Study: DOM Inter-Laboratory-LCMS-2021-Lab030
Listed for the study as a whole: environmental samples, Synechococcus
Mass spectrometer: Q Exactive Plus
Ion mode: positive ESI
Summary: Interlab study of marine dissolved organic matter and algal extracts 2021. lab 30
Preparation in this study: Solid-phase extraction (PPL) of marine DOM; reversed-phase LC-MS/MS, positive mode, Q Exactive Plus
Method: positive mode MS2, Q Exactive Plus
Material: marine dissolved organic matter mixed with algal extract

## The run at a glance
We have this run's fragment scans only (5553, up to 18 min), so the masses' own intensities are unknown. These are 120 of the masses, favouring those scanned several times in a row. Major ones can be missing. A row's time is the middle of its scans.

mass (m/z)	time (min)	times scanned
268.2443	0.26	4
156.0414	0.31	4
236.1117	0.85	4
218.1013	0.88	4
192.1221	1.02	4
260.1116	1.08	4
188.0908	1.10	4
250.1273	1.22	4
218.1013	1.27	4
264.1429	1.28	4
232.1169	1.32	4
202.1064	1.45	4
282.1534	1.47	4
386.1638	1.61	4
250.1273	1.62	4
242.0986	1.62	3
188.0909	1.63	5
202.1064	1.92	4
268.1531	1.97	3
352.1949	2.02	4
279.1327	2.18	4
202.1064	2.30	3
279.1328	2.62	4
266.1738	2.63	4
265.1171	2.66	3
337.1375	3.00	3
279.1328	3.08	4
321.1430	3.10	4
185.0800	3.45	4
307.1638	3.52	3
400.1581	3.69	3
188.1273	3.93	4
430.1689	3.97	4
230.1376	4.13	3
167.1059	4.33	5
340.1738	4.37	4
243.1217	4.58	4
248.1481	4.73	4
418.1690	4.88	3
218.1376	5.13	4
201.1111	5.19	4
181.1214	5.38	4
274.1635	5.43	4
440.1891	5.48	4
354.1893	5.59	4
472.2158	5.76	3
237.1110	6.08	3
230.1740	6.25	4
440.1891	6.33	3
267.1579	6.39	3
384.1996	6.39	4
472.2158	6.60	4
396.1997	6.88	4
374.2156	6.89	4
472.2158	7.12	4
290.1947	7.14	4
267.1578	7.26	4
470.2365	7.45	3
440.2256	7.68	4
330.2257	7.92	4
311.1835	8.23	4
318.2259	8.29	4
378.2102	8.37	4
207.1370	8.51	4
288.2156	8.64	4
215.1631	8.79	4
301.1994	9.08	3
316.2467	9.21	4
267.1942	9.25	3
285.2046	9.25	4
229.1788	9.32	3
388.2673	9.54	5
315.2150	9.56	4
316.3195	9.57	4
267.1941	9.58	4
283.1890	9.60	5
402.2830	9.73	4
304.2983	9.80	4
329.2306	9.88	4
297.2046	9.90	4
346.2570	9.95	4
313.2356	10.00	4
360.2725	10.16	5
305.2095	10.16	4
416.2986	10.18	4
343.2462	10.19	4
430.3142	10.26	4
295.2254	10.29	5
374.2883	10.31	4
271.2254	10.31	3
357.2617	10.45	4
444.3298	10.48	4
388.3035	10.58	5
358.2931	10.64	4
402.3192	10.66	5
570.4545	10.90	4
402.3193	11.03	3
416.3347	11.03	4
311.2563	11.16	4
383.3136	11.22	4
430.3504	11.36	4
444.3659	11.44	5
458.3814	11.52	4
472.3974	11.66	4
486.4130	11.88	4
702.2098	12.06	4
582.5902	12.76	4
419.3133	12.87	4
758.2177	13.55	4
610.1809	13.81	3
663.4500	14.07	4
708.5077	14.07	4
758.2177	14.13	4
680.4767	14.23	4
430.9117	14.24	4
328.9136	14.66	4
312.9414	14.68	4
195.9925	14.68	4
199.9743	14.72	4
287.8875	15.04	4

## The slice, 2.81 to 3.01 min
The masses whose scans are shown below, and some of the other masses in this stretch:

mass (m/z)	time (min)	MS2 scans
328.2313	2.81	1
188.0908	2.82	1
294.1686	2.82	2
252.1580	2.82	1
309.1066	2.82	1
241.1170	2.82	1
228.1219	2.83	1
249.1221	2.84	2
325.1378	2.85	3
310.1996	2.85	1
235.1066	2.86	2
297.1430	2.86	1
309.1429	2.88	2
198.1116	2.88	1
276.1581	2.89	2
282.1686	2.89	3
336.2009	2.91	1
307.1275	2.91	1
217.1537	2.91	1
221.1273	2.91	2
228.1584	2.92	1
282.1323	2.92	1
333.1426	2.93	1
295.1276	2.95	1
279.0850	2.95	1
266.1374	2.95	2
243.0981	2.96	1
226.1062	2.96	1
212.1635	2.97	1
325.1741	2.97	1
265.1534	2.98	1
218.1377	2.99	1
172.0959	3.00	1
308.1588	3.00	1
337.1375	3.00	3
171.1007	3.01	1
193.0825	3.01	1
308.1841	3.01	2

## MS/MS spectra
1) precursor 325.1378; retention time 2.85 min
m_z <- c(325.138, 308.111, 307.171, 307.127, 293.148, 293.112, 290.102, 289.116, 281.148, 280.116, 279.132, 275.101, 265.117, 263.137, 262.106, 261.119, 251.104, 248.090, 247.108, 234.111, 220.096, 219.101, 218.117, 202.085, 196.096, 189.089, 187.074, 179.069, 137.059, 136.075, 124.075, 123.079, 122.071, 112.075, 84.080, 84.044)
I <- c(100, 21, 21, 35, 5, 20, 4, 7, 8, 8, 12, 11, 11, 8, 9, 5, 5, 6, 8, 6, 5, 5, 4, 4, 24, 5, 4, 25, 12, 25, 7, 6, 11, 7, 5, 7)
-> Composition C15H21N2O6+; not identified further. A better scan would help confirm this.
Peaks: m/z 84.044 C4H6NO+; m/z 84.080 C5H10N+; m/z 112.075 C6H10NO+; m/z 124.075 C7H10NO+; m/z 136.075 C8H10NO+; m/z 137.059 C8H9O2+; m/z 179.069 C10H11O3+; m/z 187.074 C12H11O2+; m/z 196.096 C10H14NO3+; m/z 202.085 C12H12NO2+; m/z 218.117 C13H16NO2+; m/z 219.101 C13H15O3+; m/z 220.096 C12H14NO3+; m/z 234.111 C13H16NO3+ (loss of C2H5NO3); m/z 248.090 C13H14NO4+ (loss of C2H7NO2); m/z 262.106 C14H16NO4+ (loss of CH5NO2); m/z 263.137 C14H19N2O3+ (loss of CH2O3); m/z 265.117 C13H17N2O4+ (loss of C2H4O2); m/z 275.101 C14H15N2O4+; m/z 279.132 C14H19N2O4+ (loss of CH2O2); m/z 280.116 C14H18NO5+ (loss of CH3NO); m/z 281.148 C14H21N2O4+ (loss of CO2); m/z 289.116 C15H17N2O4+ (loss of 2 H2O); m/z 293.112 C14H17N2O5+ (loss of CH4O); m/z 307.127 C15H19N2O5+ (loss of H2O); m/z 308.111 C15H18NO6+ (loss of NH3); m/z 325.138 precursor

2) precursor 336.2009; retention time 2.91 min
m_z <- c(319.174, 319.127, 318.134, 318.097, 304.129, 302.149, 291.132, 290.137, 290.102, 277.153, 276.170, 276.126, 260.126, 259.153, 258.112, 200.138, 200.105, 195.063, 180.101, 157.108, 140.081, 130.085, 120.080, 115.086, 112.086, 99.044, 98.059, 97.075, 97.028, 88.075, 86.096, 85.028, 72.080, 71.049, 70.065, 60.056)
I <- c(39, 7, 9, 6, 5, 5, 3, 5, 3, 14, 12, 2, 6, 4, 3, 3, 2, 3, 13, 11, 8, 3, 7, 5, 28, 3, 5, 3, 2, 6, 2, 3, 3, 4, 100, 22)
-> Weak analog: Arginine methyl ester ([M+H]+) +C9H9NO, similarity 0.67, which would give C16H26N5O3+. Formula candidates: C16H26N5O3+ 0.85. If right, neutral C16H25N5O3, [M+H]+. Assuming C16H26N5O3+: assigned product ions: 319.174 C16H23N4O3+, 277.153 C15H21N2O3+, 276.170 C15H22N3O2+, 180.101 C10H14NO2+, 157.108 C6H13N4O+, 140.081 C6H10N3O+, 120.080 C8H10N+, 115.086 C5H11N2O+, 112.086 C5H10N3+, 98.059 C5H8NO+, 88.075 C4H10NO+, 70.065 C4H8N+. Losses from the precursor: NH3 to 319.174.

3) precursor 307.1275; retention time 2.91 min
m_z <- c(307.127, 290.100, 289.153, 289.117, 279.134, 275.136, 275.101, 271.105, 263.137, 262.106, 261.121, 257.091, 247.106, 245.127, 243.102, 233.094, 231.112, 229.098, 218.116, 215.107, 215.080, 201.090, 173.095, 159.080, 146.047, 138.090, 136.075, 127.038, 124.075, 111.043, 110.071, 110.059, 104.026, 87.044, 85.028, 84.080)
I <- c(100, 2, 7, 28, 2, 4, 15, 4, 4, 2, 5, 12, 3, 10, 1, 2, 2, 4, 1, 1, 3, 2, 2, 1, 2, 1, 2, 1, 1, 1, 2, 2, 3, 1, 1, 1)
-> Composition C15H19N2O5+; not identified further.
Peaks: m/z 84.080 C5H10N+; m/z 85.028 C4H5O2+; m/z 87.044 C4H7O2+; m/z 104.026 C7H4O+•; m/z 110.059 C6H8NO+; m/z 111.043 C6H7O2+; m/z 124.075 C7H10NO+; m/z 127.038 C6H7O3+; m/z 136.075 C8H10NO+; m/z 138.090 C8H12NO+; m/z 159.080 C11H11O+; m/z 173.095 C12H13O+; m/z 201.090 C13H13O2+; m/z 215.080 C12H11N2O2+ (loss of C3H8O3); m/z 218.116 C13H16NO2+ (loss of C2H3NO3); m/z 231.112 C13H15N2O2+ (loss of C2H4O3); m/z 245.127 C14H17N2O2+ (loss of CH2O3); m/z 247.106 C13H15N2O3+ (loss of C2H4O2); m/z 257.091 C14H13N2O3+; m/z 261.121 C14H17N2O3+ (loss of CH2O2); m/z 262.106 C14H16NO4+ (loss of CH3NO); m/z 263.137 C14H19N2O3+ (loss of CO2); m/z 275.101 C14H15N2O4+ (loss of CH4O); m/z 289.117 C15H17N2O4+ (loss of H2O); m/z 290.100 C15H16NO5+ (loss of NH3); m/z 307.127 precursor

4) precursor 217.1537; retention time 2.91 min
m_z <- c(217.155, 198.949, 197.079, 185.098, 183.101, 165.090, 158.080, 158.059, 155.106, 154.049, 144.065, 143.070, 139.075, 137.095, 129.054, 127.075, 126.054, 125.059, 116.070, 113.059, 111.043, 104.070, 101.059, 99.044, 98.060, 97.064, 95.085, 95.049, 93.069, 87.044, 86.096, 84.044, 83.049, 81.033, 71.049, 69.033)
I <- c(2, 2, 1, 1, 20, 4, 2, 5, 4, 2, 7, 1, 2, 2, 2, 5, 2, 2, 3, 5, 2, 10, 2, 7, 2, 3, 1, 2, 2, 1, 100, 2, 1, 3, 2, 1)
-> C10H21N2O3+; most likely C10H20N2O3 as [M+H]+. No structure assigned. Class: Carboxylic acids and derivatives.
Peaks: m/z 86.096 C5H12N+; m/z 99.044 C5H7O2+; m/z 104.070 C4H10NO2+; m/z 113.059 C6H9O2+; m/z 127.075 C7H11O2+ (loss of C3H10N2O); m/z 144.065 C6H10NO3+ (loss of C4H11N); m/z 155.106 C9H15O2+ (loss of CH6N2O); m/z 217.155 precursor

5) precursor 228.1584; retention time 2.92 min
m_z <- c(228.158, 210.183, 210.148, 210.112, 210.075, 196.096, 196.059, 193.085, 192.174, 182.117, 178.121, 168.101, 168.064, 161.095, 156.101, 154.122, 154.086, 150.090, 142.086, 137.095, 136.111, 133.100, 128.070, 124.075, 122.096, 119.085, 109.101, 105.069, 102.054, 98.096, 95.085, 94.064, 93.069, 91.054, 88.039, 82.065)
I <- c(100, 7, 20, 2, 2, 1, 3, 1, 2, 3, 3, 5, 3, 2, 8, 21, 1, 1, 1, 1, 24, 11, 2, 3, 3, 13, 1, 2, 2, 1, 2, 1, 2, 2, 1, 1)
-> C12H22NO3+; most likely C12H21NO3 as [M+H]+. No structure assigned.
Peaks: m/z 82.065 C5H8N+; m/z 88.039 C3H6NO2+; m/z 91.054 C7H7+; m/z 93.069 C7H9+; m/z 94.064 C6H8N+; m/z 95.085 C7H11+; m/z 98.096 C6H12N+; m/z 102.054 C4H8NO2+; m/z 105.069 C8H9+; m/z 109.101 C8H13+; m/z 119.085 C9H11+; m/z 122.096 C8H12N+; m/z 124.075 C7H10NO+; m/z 128.070 C6H10NO2+; m/z 133.100 C10H13+; m/z 136.111 C9H14N+ (loss of C3H8O3); m/z 137.095 C9H13O+ (loss of C3H9NO2); m/z 142.086 C7H12NO2+ (loss of C5H10O); m/z 150.090 C9H12NO+; m/z 154.086 C8H12NO2+ (loss of C4H10O); m/z 154.122 C9H16NO+ (loss of C3H6O2); m/z 156.101 C8H14NO2+ (loss of C4H8O); m/z 161.095 C11H13O+; m/z 168.101 C9H14NO2+ (loss of C3H8O); m/z 178.121 C11H16NO+; m/z 182.117 C10H16NO2+ (loss of C2H6O); m/z 210.148 C12H20NO2+ (loss of H2O); m/z 228.158 precursor

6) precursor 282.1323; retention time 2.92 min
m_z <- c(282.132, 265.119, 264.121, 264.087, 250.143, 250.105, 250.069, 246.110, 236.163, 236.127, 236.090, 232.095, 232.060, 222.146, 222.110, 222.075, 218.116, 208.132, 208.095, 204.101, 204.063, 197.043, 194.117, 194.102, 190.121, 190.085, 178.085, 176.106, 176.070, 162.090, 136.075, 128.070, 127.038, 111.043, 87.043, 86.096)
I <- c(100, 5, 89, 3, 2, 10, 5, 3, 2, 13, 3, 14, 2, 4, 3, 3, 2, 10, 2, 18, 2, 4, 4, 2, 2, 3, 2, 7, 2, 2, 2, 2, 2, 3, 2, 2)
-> C14H20NO5+; most likely C14H19NO5 as [M+H]+. No structure assigned.
Peaks: m/z 176.106 C11H14NO+; m/z 194.117 C11H16NO2+ (loss of C3H4O3); m/z 204.101 C12H14NO2+ (loss of C2H6O3); m/z 208.132 C12H18NO2+ (loss of C2H2O3); m/z 232.095 C13H14NO3+; m/z 236.127 C13H18NO3+ (loss of CH2O2); m/z 250.105 C13H16NO4+ (loss of CH4O); m/z 264.121 C14H18NO4+ (loss of H2O); m/z 282.132 precursor

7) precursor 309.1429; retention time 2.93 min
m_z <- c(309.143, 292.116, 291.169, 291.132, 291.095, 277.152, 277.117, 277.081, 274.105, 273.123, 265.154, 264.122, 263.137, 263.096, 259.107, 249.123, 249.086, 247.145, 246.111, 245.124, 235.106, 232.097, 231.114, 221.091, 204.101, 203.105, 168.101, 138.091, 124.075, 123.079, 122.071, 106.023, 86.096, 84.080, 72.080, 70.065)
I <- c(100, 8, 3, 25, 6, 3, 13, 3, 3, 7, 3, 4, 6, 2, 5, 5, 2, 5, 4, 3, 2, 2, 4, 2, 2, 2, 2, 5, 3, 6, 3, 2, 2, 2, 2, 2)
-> Composition C15H21N2O5+; not identified further.
Peaks: m/z 70.065 C4H8N+; m/z 72.080 C4H10N+; m/z 84.080 C5H10N+; m/z 86.096 C5H12N+; m/z 124.075 C7H10NO+; m/z 138.091 C8H12NO+; m/z 168.101 C9H14NO2+; m/z 203.105 C13H15O2+; m/z 204.101 C12H14NO2+; m/z 221.091 C11H13N2O3+ (loss of C4H8O2); m/z 232.097 C13H14NO3+ (loss of C2H7NO2); m/z 235.106 C12H15N2O3+ (loss of C3H6O2); m/z 246.111 C14H16NO3+ (loss of CH5NO2); m/z 249.086 C12H13N2O4+ (loss of C3H8O); m/z 259.107 C14H15N2O3+; m/z 264.122 C14H18NO4+ (loss of CH3NO); m/z 265.154 C14H21N2O3+ (loss of CO2); m/z 273.123 C15H17N2O3+ (loss of 2 H2O); m/z 277.117 C14H17N2O4+ (loss of CH4O); m/z 291.132 C15H19N2O4+ (loss of H2O); m/z 292.116 C15H18NO5+ (loss of NH3); m/z 309.143 precursor

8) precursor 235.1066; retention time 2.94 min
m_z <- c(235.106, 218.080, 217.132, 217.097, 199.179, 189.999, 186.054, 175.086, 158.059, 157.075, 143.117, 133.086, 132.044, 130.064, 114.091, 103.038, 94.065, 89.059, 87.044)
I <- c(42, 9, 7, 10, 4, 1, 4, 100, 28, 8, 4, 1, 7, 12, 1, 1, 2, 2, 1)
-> Composition C12H15N2O3+; not identified further.
Peaks: m/z 130.064 C9H8N+; m/z 132.044 C8H6NO+; m/z 157.075 C10H9N2+ (loss of C2H6O3); m/z 158.059 C10H8NO+ (loss of C2H7NO2); m/z 175.086 C10H11N2O+ (loss of C2H4O2); m/z 217.097 C12H13N2O2+ (loss of H2O); m/z 218.080 C12H12NO3+ (loss of NH3); m/z 235.106 precursor

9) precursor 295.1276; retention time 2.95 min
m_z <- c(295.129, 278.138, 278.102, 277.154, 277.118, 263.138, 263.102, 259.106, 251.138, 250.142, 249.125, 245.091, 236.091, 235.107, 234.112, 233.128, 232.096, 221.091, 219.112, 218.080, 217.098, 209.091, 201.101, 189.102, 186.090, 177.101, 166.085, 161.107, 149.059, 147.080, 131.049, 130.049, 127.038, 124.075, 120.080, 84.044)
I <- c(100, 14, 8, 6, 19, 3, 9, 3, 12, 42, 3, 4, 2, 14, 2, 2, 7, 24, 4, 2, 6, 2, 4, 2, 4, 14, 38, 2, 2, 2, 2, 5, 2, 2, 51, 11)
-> C14H19N2O5+; most likely C14H18N2O5 as [M+H]+. No structure assigned.
Peaks: m/z 84.044 C4H6NO+; m/z 120.080 C8H10N+; m/z 130.049 C5H8NO3+; m/z 131.049 C9H7O+; m/z 149.059 C9H9O2+; m/z 166.085 C9H12NO2+; m/z 177.101 C10H13N2O+; m/z 186.090 C12H12NO+; m/z 201.101 C12H13N2O+ (loss of C2H6O4); m/z 209.091 C10H13N2O3+ (loss of C4H6O2); m/z 218.080 C12H12NO3+ (loss of C2H7NO2); m/z 219.112 C12H15N2O2+ (loss of C2H4O3); m/z 221.091 C11H13N2O3+ (loss of C3H6O2); m/z 232.096 C13H14NO3+ (loss of CH5NO2); m/z 235.107 C12H15N2O3+ (loss of C2H4O2); m/z 245.091 C13H13N2O3+; m/z 251.138 C13H19N2O3+ (loss of CO2); m/z 259.106 C14H15N2O3+ (loss of 2 H2O); m/z 263.102 C13H15N2O4+ (loss of CH4O); m/z 277.118 C14H17N2O4+ (loss of H2O); m/z 278.102 C14H16NO5+ (loss of NH3); m/z 295.129 precursor

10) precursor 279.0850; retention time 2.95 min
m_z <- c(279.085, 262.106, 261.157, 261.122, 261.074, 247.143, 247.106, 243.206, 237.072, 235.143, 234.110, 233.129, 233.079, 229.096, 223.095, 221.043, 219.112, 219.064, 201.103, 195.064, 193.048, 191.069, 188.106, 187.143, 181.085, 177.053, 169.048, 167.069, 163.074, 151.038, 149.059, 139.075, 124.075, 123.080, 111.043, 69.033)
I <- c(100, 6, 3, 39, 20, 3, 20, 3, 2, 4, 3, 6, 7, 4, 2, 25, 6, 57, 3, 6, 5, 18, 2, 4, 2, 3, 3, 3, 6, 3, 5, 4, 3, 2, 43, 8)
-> Composition C14H15O6+; not identified further.
Peaks: m/z 69.033 C4H5O+; m/z 111.043 C6H7O2+; m/z 139.075 C8H11O2+; m/z 149.059 C9H9O2+; m/z 151.038 C8H7O3+; m/z 163.074 C10H11O2+; m/z 167.069 C9H11O3+; m/z 169.048 C8H9O4+; m/z 177.053 C10H9O3+; m/z 181.085 C10H13O3+ (loss of C4H2O3); m/z 191.069 C11H11O3+ (loss of C3H4O3); m/z 193.048 C10H9O4+ (loss of C4H6O2); m/z 195.064 C10H11O4+ (loss of C4H4O2); m/z 219.064 C12H11O4+ (loss of C2H4O2); m/z 221.043 C11H9O5+ (loss of C3H6O); m/z 223.095 C12H15O4+ (loss of C2O2); m/z 233.079 C13H13O4+ (loss of CH2O2); m/z 261.074 C14H13O5+ (loss of H2O); m/z 279.085 precursor

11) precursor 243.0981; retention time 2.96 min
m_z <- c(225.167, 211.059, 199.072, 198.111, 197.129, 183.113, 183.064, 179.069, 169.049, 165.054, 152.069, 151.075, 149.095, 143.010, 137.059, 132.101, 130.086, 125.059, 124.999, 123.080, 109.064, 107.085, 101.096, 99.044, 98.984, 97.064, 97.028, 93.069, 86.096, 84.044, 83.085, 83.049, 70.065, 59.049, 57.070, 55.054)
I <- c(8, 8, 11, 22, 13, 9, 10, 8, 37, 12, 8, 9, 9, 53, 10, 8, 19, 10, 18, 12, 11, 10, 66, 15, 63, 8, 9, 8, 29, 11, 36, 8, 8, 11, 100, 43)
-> Fragments with one fitting formula: 169.049 C8H9O4+, 152.069 C8H10NO2+, 151.075 C9H11O2+, 149.095 C10H13O+, 137.059 C8H9O2+, 132.101 C6H14NO2+, 130.086 C6H12NO2+, 125.059 C7H9O2+, 123.080 C8H11O+, 109.064 C7H9O+, 107.085 C8H11+, 101.096 C6H13O+, 99.044 C5H7O2+, 97.064 C6H9O+, 97.028 C5H5O2+, 93.069 C7H9+, 86.096 C5H12N+, 84.044 C4H6NO+, 83.085 C6H11+, 83.049 C5H7O+, 70.065 C4H8N+, 59.049 C3H7O+, 57.070 C4H9+, 55.054 C4H7+. Often a marker: 86.096 (leucine or isoleucine immonium); isomers are possible.

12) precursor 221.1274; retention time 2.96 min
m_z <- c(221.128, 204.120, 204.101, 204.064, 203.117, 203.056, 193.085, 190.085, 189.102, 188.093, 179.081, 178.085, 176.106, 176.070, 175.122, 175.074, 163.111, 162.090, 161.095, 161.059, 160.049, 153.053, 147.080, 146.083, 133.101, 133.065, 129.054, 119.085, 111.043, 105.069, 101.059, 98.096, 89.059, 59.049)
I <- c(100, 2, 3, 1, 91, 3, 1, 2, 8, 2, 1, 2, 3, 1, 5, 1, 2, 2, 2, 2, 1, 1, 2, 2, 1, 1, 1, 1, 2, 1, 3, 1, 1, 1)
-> C12H17N2O2+; most likely C12H16N2O2 as [M+H]+. No structure assigned.
Peaks: m/z 175.122 C11H15N2+ (loss of CH2O2); m/z 189.102 C11H13N2O+ (loss of CH4O); m/z 203.117 C12H15N2O+ (loss of H2O); m/z 221.128 precursor

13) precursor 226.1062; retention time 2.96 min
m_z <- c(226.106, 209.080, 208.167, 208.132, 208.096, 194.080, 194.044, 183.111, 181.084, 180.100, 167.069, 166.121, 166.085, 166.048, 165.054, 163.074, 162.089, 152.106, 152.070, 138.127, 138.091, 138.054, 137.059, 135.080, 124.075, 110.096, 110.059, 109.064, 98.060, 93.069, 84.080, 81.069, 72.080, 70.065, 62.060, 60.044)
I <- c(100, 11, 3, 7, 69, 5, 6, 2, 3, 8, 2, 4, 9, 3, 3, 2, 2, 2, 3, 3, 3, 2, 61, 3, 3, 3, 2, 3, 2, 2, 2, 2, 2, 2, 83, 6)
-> Composition C11H16NO4+; not identified further.
Peaks: m/z 60.044 C2H6NO+; m/z 62.060 C2H8NO+; m/z 137.059 C8H9O2+ (loss of C3H7NO2); m/z 138.127 C9H16N+ (loss of C2O4); m/z 166.085 C9H12NO2+ (loss of C2H4O2); m/z 180.100 C10H14NO2+ (loss of CH2O2); m/z 194.080 C10H12NO3+ (loss of CH4O); m/z 208.096 C11H14NO3+ (loss of H2O); m/z 209.080 C11H13O4+ (loss of NH3); m/z 226.106 precursor

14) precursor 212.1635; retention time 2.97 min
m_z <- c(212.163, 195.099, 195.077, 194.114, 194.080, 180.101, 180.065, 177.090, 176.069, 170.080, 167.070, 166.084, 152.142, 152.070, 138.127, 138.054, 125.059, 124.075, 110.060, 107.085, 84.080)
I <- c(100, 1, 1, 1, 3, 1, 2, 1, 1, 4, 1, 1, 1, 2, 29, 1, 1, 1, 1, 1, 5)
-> Composition C12H22NO2+; not identified further.
Peaks: m/z 84.080 C5H10N+; m/z 138.127 C9H16N+ (loss of C3H6O2); m/z 212.163 precursor

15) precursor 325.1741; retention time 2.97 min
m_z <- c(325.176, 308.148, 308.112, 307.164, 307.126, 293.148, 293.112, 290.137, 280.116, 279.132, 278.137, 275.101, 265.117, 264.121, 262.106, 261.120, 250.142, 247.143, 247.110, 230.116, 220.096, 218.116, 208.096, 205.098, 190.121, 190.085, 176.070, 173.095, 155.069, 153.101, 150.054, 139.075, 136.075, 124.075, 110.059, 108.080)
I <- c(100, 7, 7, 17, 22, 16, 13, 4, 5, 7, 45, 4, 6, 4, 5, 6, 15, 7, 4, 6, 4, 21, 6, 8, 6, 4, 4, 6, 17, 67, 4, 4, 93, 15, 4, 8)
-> Composition C16H25N2O5+; not identified further.
Peaks: m/z 108.080 C7H10N+; m/z 110.059 C6H8NO+; m/z 124.075 C7H10NO+; m/z 136.075 C8H10NO+; m/z 139.075 C8H11O2+; m/z 150.054 C8H8NO2+; m/z 153.101 C8H13N2O+; m/z 155.069 C8H11O3+; m/z 173.095 C12H13O+; m/z 190.085 C11H12NO2+; m/z 190.121 C12H16NO+; m/z 208.096 C11H14NO3+; m/z 218.116 C13H16NO2+; m/z 220.096 C12H14NO3+; m/z 230.116 C14H16NO2+; m/z 247.143 C14H19N2O2+ (loss of C2H6O3); m/z 250.142 C14H20NO3+ (loss of C2H5NO2); m/z 262.106 C14H16NO4+; m/z 264.121 C14H18NO4+ (loss of C2H7NO); m/z 265.117 C13H17N2O4+ (loss of C3H8O); m/z 278.137 C15H20NO4+ (loss of CH5NO); m/z 279.132 C14H19N2O4+ (loss of C2H6O); m/z 280.116 C14H18NO5+ (loss of C2H7N); m/z 290.137 C16H20NO4+ (loss of H2O + NH3); m/z 293.148 C15H21N2O4+ (loss of CH4O); m/z 307.164 C16H23N2O4+ (loss of H2O); m/z 308.148 C16H22NO5+ (loss of NH3); m/z 325.176 precursor

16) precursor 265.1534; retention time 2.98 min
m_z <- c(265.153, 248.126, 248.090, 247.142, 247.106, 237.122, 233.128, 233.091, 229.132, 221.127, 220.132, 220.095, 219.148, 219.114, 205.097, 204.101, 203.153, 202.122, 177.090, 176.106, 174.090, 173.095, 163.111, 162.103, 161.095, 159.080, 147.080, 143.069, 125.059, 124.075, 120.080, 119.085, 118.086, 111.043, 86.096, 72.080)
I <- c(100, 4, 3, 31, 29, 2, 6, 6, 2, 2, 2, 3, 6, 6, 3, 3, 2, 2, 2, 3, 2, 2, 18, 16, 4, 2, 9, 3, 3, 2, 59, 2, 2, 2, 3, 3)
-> C14H21N2O3+; most likely C14H20N2O3 as [M+H]+. No structure assigned. Class: Carboxylic acids and derivatives.
Peaks: m/z 72.080 C4H10N+; m/z 86.096 C5H12N+; m/z 120.080 C8H10N+; m/z 125.059 C7H9O2+; m/z 143.069 C7H11O3+; m/z 147.080 C10H11O+; m/z 161.095 C11H13O+; m/z 162.103 C11H14O+•; m/z 163.111 C11H15O+; m/z 176.106 C11H14NO+ (loss of C3H7NO2); m/z 204.101 C12H14NO2+ (loss of C2H7NO); m/z 205.097 C11H13N2O2+ (loss of C3H8O); m/z 219.148 C13H19N2O+ (loss of CH2O2); m/z 220.095 C12H14NO3+ (loss of C2H7N); m/z 229.132 C14H17N2O+ (loss of 2 H2O); m/z 233.128 C13H17N2O2+ (loss of CH4O); m/z 247.142 C14H19N2O2+ (loss of H2O); m/z 248.126 C14H18NO3+ (loss of NH3); m/z 265.153 precursor

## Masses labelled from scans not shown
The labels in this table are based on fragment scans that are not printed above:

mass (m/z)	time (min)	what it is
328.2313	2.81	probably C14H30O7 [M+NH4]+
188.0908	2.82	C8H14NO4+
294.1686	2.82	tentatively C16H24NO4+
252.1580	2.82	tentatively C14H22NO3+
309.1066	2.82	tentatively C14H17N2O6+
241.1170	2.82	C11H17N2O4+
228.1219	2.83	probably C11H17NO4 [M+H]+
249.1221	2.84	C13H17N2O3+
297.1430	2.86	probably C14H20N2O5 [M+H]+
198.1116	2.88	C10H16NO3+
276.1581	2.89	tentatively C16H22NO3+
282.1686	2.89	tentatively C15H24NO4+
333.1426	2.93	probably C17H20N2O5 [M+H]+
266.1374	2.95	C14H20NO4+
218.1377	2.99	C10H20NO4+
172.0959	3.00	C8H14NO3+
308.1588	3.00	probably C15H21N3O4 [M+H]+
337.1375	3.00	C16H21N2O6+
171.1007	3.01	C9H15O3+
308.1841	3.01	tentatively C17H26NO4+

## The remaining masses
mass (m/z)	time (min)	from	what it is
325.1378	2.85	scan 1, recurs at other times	probably C15H21N2O6+ (perhaps background, or a peak's tail)
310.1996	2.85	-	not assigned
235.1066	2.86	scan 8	C12H15N2O3+
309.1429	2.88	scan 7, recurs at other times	C15H21N2O5+ (perhaps background, or a peak's tail)
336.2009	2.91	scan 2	not assigned
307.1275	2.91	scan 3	C15H19N2O5+
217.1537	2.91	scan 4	probably C10H20N2O3 [M+H]+
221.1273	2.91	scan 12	probably C12H16N2O2 [M+H]+
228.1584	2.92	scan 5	probably C12H21NO3 [M+H]+
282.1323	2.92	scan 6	probably C14H19NO5 [M+H]+
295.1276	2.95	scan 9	probably C14H18N2O5 [M+H]+
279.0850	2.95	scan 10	C14H15O6+
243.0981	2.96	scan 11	not assigned
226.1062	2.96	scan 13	C11H16NO4+
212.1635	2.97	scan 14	C12H22NO2+
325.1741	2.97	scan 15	C16H25N2O5+
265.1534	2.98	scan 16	probably C14H20N2O3 [M+H]+
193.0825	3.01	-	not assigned